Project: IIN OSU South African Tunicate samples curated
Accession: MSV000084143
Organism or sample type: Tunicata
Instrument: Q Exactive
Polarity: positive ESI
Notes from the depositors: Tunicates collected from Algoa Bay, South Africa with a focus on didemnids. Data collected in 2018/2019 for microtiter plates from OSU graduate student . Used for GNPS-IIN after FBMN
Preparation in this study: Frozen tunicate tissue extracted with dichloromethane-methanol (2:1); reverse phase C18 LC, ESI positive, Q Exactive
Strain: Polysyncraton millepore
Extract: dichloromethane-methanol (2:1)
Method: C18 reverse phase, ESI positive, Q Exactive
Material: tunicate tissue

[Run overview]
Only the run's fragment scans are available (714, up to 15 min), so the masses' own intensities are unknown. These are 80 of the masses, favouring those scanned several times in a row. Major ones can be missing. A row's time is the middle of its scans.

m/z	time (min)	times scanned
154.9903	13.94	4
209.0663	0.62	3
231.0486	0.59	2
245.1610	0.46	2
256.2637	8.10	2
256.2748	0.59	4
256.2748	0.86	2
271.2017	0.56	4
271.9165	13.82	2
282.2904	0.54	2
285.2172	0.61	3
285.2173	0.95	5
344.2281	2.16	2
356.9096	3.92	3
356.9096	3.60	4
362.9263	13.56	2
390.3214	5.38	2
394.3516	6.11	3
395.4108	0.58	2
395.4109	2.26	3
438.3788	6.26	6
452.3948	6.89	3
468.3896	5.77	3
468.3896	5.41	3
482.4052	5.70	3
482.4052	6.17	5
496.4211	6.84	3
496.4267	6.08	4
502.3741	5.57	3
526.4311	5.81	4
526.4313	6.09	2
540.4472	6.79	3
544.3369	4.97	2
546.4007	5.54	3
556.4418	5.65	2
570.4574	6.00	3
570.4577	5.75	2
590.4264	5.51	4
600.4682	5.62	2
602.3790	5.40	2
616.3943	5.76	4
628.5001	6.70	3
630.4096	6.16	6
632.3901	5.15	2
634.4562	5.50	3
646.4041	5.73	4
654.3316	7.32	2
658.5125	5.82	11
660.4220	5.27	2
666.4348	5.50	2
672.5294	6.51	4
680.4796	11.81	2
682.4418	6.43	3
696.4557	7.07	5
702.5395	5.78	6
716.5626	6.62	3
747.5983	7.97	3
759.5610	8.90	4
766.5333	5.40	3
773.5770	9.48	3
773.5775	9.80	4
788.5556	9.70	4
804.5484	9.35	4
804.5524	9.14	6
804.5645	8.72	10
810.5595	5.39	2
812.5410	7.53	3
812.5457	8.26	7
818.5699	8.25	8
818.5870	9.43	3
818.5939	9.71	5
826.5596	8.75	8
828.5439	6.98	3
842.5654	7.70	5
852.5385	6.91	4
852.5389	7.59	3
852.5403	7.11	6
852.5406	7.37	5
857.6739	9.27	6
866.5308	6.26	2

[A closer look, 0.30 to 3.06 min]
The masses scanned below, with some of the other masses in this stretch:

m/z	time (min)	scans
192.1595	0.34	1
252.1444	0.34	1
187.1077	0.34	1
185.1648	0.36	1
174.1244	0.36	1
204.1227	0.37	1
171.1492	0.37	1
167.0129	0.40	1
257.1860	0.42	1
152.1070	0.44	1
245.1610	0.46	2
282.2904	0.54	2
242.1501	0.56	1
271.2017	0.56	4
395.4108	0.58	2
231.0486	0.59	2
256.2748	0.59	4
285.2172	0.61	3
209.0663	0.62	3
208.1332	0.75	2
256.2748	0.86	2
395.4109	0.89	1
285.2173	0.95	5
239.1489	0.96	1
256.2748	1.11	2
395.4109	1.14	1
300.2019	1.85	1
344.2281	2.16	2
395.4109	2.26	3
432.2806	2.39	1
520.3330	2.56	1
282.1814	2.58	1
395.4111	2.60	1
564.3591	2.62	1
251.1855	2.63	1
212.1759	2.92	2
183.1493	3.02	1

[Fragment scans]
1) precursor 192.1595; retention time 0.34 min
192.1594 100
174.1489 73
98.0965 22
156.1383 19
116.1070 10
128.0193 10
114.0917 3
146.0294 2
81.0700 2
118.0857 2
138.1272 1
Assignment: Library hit: Triisopropanolamine; C9H21NO3; [M+H]+; CC(O)CN(CC(C)O)CC(C)O.
Annotated peaks: 192.1594: precursor; 174.1489: C9H20NO2+; 156.1383: C9H18NO+; 138.1272: C9H16N+; 116.1070: C6H14NO+; 114.0917: C6H12NO+; 98.0965: C6H12N+; 81.0700: C6H9+

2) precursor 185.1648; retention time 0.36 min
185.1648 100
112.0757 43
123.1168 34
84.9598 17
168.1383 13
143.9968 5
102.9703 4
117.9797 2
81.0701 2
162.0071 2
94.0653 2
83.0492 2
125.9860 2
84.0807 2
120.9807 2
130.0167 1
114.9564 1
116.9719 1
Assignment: Composition C10H21N2O+; not identified further. (p = 0.96).
Annotated peaks: 185.1648: precursor; 168.1383: C10H18NO+; 123.1168: C9H15+; 112.0757: C6H10NO+; 94.0653: C6H8N+; 81.0701: C6H9+

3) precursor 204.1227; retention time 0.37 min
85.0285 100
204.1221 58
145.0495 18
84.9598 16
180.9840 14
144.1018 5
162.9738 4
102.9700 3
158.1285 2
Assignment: Composition C9H18NO4+; not identified further. (p = 1.00).
Annotated peaks: 204.1221: precursor; 145.0495: C6H9O4+; 144.1018: C7H14NO2+; 85.0285: C4H5O2+

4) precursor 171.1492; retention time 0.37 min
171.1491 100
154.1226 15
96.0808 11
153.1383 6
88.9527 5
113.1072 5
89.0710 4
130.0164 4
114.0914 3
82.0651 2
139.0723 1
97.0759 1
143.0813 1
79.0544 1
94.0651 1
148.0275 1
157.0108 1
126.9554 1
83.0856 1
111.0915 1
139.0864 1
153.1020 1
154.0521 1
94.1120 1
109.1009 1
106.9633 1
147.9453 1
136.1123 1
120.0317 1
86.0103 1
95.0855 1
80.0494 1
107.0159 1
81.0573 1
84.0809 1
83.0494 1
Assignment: Likely formula C9H18N2O ([M+H]+, ion C9H19N2O+). (p = 0.84).
Annotated peaks: 171.1491: precursor; 154.1226: C9H16NO+; 153.1383: C9H17N2+; 136.1123: C9H14N+; 114.0914: C6H12NO+; 113.1072: C6H13N2+; 111.0915: C6H11N2+; 109.1009: C8H13+; 97.0759: C5H9N2+; 96.0808: C6H10N+; 95.0855: C7H11+; 94.0651: C6H8N+; 89.0710: C3H9N2O+; 84.0809: C5H10N+; 83.0856: C6H11+; 82.0651: C5H8N+; 80.0494: C5H6N+; 79.0544: C6H7+

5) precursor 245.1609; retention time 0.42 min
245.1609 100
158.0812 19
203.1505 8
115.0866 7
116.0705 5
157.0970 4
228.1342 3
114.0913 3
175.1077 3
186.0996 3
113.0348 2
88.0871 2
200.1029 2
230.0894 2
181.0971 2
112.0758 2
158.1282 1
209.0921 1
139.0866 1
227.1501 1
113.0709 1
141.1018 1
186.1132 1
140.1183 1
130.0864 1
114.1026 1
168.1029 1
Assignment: Likely formula C10H20N4O3 ([M+H]+, ion C10H21N4O3+). (p = 0.99).
Annotated peaks: 245.1609: precursor; 228.1342: C10H18N3O3+; 227.1501: C10H19N4O2+; 203.1505: C8H19N4O2+; 200.1029: C8H14N3O3+; 181.0971: C9H13N2O2+; 175.1077: C7H15N2O3+; 158.1282: C7H16N3O+; 158.0812: C7H12NO3+; 157.0970: C7H13N2O2+; 141.1018: C7H13N2O+; 139.0866: C7H11N2O+; 116.0705: C5H10NO2+; 115.0866: C5H11N2O+; 114.0913: C6H12NO+; 113.0709: C5H9N2O+; 113.0348: C4H5N2O2+; 112.0758: C6H10NO+; 88.0871: C3H10N3+
Structure candidates for C10H20N4O3 [M+H]+, most likely first: CC(=O)NC(CCCNC(=N)N(C)C)C(=O)O (in silico), p=0.11; CCNC(N)=NCCCC(NC(C)=O)C(=O)O, p=0.07; CN=C(NC)NCCCC(NC(C)=O)C(=O)O (in silico), p=0.04; something else, p=0.78

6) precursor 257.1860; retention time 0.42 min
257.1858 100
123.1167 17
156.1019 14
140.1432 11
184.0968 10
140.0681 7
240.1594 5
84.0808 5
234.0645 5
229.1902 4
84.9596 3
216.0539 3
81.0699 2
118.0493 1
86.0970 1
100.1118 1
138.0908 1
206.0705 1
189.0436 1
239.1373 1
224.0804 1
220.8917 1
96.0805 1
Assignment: Likely formula C13H24N2O3 ([M+H]+, ion C13H25N2O3+). (p = 0.97).
Annotated peaks: 257.1858: precursor; 240.1594: C13H22NO3+; 229.1902: C12H25N2O2+; 184.0968: C9H14NO3+; 156.1019: C8H14NO2+; 140.1432: C9H18N+; 138.0908: C8H12NO+; 123.1167: C9H15+; 118.0493: C4H8NO3+; 100.1118: C6H14N+; 96.0805: C6H10N+; 86.0970: C5H12N+; 84.0808: C5H10N+; 81.0699: C6H9+
Structure candidates for C13H24N2O3 [M+H]+, most likely first: CC1(C)CC(N(C=O)CCC(=O)O)CC(C)(C)N1 (in silico), p=0.12; CC1(C)CC(NC(=O)CCC(=O)O)CC(C)(C)N1, p=0.10; something else, p=0.78

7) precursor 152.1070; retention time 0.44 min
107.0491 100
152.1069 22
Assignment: Composition C9H14NO+; not identified further. (p = 1.00).
Annotated peaks: 152.1069: precursor; 107.0491: C7H7O+

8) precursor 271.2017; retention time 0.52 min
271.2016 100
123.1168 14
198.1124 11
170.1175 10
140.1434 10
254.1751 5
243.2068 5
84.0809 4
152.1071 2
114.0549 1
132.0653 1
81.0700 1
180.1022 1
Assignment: Likely formula C14H26N2O3 ([M+H]+, ion C14H27N2O3+). (p = 0.95).
Annotated peaks: 271.2016: precursor; 254.1751: C14H24NO3+; 243.2068: C13H27N2O2+; 198.1124: C10H16NO3+; 170.1175: C9H16NO2+; 152.1071: C9H14NO+; 140.1434: C9H18N+; 132.0653: C5H10NO3+; 123.1168: C9H15+; 114.0549: C5H8NO2+; 84.0809: C5H10N+; 81.0700: C6H9+
Structure candidates for C14H26N2O3 [M+H]+, most likely first: CC1(C)CC(N(C=O)CCCC(=O)O)CC(C)(C)N1 (in silico), p=0.16; CC1(C)CC(NC(=O)CCCC(=O)O)CC(C)(C)N1, p=0.05; something else, p=0.79

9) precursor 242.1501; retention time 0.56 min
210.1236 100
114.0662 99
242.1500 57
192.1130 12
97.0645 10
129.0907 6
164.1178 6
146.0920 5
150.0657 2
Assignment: Likely formula C11H19N3O3 ([M+H]+, ion C11H20N3O3+). (p = 0.76).
Annotated peaks: 242.1500: precursor; 210.1236: C10H16N3O2+; 192.1130: C10H14N3O+; 164.1178: C9H14N3+; 146.0920: C5H12N3O2+; 129.0907: C7H13O2+; 114.0662: C4H8N3O+; 97.0645: C6H9O+

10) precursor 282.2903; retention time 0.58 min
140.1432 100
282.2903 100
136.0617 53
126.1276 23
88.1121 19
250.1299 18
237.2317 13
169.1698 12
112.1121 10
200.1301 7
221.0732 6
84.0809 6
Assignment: Composition C17H36N3+; not identified further. May be an in-source fragment. (p = 0.91).
Annotated peaks: 282.2903: precursor; 237.2317: C15H29N2+; 169.1698: C10H21N2+; 140.1432: C9H18N+; 126.1276: C8H16N+; 112.1121: C7H14N+; 88.1121: C5H14N+; 84.0809: C5H10N+

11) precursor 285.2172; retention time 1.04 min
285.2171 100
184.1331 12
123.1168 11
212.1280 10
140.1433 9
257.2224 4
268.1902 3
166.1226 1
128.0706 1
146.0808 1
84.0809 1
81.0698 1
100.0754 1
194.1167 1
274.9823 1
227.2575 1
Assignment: Best ion formula, uncertain: C15H29N2O3+. (p = 0.81).
Annotated peaks: 285.2171: precursor; 268.1902: C15H26NO3+; 257.2224: C14H29N2O2+; 212.1280: C11H18NO3+; 184.1331: C10H18NO2+; 166.1226: C10H16NO+; 146.0808: C6H12NO3+; 140.1433: C9H18N+; 128.0706: C6H10NO2+; 123.1168: C9H15+; 100.0754: C5H10NO+; 84.0809: C5H10N+; 81.0698: C6H9+

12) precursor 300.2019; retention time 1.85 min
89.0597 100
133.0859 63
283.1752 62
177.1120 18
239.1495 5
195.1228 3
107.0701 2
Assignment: Hexaethylene glycol, OCCOCCOCCOCCOCCOCCO; C12H26O7, [M+NH4]+. No standard was run. (p = 0.95). Class: Organooxygen compounds.
Annotated peaks: 283.1752: C12H27O7+; 239.1495: C10H23O6+; 133.0859: C6H13O3+; 89.0597: C4H9O2+
Structure candidates for C12H26O7 [M+NH4]+, most likely first: Hexaethylene glycol, OCCOCCOCCOCCOCCOCCO, p=0.95; something else, p=0.05

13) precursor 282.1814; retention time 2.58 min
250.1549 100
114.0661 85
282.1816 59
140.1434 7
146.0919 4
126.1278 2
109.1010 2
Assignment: Best ion formula, uncertain: C14H24N3O3+. (p = 0.66).
Annotated peaks: 282.1816: precursor; 250.1549: C13H20N3O2+; 140.1434: C9H18N+; 114.0661: C4H8N3O+

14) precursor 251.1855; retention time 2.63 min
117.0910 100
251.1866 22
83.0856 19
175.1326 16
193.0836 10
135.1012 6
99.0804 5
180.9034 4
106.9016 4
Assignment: Likely formula C12H26O5 ([M+H]+, ion C12H27O5+). (p = 0.96). Class: Organooxygen compounds.
Annotated peaks: 251.1866: precursor; 175.1326: C9H19O3+; 135.1012: C6H15O3+; 117.0910: C6H13O2+; 99.0804: C6H11O+; 83.0856: C6H11+
Structure candidates for C12H26O5 [M+H]+, most likely first: CC(O)COCC(C)OC(C)COCC(C)O, p=0.29; Tetrapropylene glycol, CC(O)COC(C)COC(C)COC(C)CO, p=0.18; CC(O)COC(C)COCC(C)OCC(C)O, p=0.17; 1-[2-[2-(2-hydroxypropoxy)propoxy]propoxy]propan-2-ol, CC(O)COCC(C)OCC(C)OCC(C)O, p=0.09; 3-[3-[3-(3-hydroxypropoxy)propoxy]propoxy]propan-1-ol, OCCCOCCCOCCCOCCCO, p=0.09; something else, p=0.18

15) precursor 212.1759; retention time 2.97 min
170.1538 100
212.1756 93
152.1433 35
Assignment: Likely formula C11H21N3O ([M+H]+, ion C11H22N3O+). (p = 0.82).
Annotated peaks: 212.1756: precursor; 170.1538: C10H20NO+; 152.1433: C10H18N+

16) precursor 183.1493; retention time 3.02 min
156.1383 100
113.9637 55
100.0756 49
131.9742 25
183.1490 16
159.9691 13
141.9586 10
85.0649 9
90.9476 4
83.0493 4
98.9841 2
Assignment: Likely formula C10H18N2O ([M+H]+, ion C10H19N2O+). (p = 0.94).
Annotated peaks: 183.1490: precursor; 156.1383: C9H18NO+; 100.0756: C5H10NO+; 85.0649: C5H9O+; 83.0493: C5H7O+

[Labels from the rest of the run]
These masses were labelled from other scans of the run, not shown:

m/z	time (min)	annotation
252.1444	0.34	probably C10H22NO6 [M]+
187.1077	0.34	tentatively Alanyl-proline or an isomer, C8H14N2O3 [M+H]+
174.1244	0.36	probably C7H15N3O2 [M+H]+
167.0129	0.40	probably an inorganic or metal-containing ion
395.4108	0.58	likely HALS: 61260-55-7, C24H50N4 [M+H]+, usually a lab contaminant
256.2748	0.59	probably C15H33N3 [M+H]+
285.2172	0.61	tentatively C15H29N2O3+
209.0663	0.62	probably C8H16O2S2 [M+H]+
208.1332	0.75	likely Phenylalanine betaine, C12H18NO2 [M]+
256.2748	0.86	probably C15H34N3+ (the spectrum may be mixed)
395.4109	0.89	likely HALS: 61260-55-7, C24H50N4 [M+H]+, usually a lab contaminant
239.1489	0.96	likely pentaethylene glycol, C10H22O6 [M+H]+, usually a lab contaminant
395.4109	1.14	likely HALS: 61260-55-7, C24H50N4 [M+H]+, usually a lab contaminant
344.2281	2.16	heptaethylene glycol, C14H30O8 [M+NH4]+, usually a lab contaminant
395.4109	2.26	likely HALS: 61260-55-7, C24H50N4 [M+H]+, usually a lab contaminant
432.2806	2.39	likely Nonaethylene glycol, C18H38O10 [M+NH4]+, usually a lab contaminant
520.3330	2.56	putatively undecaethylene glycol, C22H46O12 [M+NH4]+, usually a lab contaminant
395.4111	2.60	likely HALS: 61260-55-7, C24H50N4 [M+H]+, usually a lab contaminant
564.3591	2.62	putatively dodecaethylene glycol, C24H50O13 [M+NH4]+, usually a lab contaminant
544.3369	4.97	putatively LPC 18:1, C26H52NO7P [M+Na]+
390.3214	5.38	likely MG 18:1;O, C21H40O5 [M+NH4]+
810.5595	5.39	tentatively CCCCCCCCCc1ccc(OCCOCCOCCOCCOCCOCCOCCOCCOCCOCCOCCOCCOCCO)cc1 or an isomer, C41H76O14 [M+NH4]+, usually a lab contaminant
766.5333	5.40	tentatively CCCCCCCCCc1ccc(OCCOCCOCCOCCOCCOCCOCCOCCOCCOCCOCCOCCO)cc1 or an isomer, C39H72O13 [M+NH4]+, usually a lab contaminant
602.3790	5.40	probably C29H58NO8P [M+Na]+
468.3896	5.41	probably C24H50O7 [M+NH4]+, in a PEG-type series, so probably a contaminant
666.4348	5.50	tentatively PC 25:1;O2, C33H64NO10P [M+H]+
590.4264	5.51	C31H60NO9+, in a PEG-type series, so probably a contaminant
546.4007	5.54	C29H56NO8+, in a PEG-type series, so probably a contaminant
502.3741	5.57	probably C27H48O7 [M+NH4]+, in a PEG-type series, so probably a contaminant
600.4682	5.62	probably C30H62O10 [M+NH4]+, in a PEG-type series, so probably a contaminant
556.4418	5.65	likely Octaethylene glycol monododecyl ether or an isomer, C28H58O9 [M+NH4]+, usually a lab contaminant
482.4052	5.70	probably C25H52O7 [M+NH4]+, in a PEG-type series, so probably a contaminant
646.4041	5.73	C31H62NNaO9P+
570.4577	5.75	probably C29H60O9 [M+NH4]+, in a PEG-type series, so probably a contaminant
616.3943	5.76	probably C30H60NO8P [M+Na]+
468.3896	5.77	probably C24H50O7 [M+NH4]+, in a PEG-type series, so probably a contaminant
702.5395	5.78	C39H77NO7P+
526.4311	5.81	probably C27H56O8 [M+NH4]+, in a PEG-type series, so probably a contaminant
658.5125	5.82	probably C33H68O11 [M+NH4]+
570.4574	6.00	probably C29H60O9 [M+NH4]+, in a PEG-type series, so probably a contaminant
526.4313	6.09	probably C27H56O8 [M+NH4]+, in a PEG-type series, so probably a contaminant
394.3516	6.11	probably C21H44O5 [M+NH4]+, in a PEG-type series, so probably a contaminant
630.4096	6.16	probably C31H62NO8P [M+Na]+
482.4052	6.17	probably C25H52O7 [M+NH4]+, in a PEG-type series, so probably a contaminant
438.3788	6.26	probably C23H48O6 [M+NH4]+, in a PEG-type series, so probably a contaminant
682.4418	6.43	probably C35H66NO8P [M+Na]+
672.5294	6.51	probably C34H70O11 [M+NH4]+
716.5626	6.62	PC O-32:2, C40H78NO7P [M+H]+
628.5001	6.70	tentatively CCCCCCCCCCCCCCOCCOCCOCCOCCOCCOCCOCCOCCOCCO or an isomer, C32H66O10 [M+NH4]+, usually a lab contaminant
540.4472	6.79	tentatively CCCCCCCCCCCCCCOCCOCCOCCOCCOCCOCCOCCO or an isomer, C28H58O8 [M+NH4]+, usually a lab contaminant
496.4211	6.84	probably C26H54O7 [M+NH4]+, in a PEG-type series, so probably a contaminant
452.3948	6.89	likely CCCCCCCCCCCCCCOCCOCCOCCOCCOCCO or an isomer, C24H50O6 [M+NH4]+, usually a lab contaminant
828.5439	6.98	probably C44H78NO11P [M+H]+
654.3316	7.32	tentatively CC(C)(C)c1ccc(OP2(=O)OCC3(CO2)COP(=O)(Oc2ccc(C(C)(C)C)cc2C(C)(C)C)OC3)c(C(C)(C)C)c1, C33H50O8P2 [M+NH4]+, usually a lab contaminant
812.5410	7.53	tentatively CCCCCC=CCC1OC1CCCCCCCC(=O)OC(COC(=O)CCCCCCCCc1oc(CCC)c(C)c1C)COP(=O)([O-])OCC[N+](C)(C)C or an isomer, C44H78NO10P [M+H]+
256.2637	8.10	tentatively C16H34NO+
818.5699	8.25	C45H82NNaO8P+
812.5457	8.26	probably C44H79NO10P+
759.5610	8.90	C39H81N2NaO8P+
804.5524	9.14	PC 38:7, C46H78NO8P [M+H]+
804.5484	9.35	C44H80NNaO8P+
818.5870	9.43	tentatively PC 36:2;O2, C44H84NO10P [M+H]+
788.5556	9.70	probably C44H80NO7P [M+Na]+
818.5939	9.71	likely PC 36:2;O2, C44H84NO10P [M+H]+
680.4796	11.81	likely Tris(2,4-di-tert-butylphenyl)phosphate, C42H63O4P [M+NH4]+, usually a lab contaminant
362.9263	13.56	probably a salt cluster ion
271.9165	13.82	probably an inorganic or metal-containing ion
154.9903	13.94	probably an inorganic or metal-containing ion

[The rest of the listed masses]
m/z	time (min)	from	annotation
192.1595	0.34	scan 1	putatively Triisopropanolamine, C9H21NO3 [M+H]+, usually a lab contaminant
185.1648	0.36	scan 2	C10H21N2O+
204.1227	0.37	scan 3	C9H18NO4+
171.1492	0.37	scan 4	probably C9H18N2O [M+H]+
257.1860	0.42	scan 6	probably C13H24N2O3 [M+H]+
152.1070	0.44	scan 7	C9H14NO+
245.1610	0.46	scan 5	probably C10H20N4O3 [M+H]+
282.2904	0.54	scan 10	probably C17H36N3+
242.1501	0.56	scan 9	probably C11H19N3O3 [M+H]+
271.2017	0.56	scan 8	probably C14H26N2O3 [M+H]+
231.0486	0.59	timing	probably [M+Na]+ of the molecule that gives 209.0663 (C8H16O2S2)
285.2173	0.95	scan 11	tentatively C15H29N2O3+
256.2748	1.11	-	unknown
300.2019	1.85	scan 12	Hexaethylene glycol, C12H26O7 [M+NH4]+, usually a lab contaminant
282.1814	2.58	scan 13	tentatively C14H24N3O3+
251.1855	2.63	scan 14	probably C12H26O5 [M+H]+
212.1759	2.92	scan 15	probably C11H21N3O [M+H]+
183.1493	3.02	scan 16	probably C10H18N2O [M+H]+
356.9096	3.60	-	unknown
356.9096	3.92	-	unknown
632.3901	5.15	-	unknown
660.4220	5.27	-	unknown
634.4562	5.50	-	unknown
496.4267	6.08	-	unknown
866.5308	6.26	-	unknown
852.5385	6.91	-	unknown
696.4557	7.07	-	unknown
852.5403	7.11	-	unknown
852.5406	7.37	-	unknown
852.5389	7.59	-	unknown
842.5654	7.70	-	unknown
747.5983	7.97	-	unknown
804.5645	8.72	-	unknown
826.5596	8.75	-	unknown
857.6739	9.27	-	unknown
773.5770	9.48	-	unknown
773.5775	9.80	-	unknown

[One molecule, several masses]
- At 0.62 min, 2 masses probably come from one molecule, C8H16O2S2: 209.0663 [M+H]+ and 231.0486 [M+Na]+.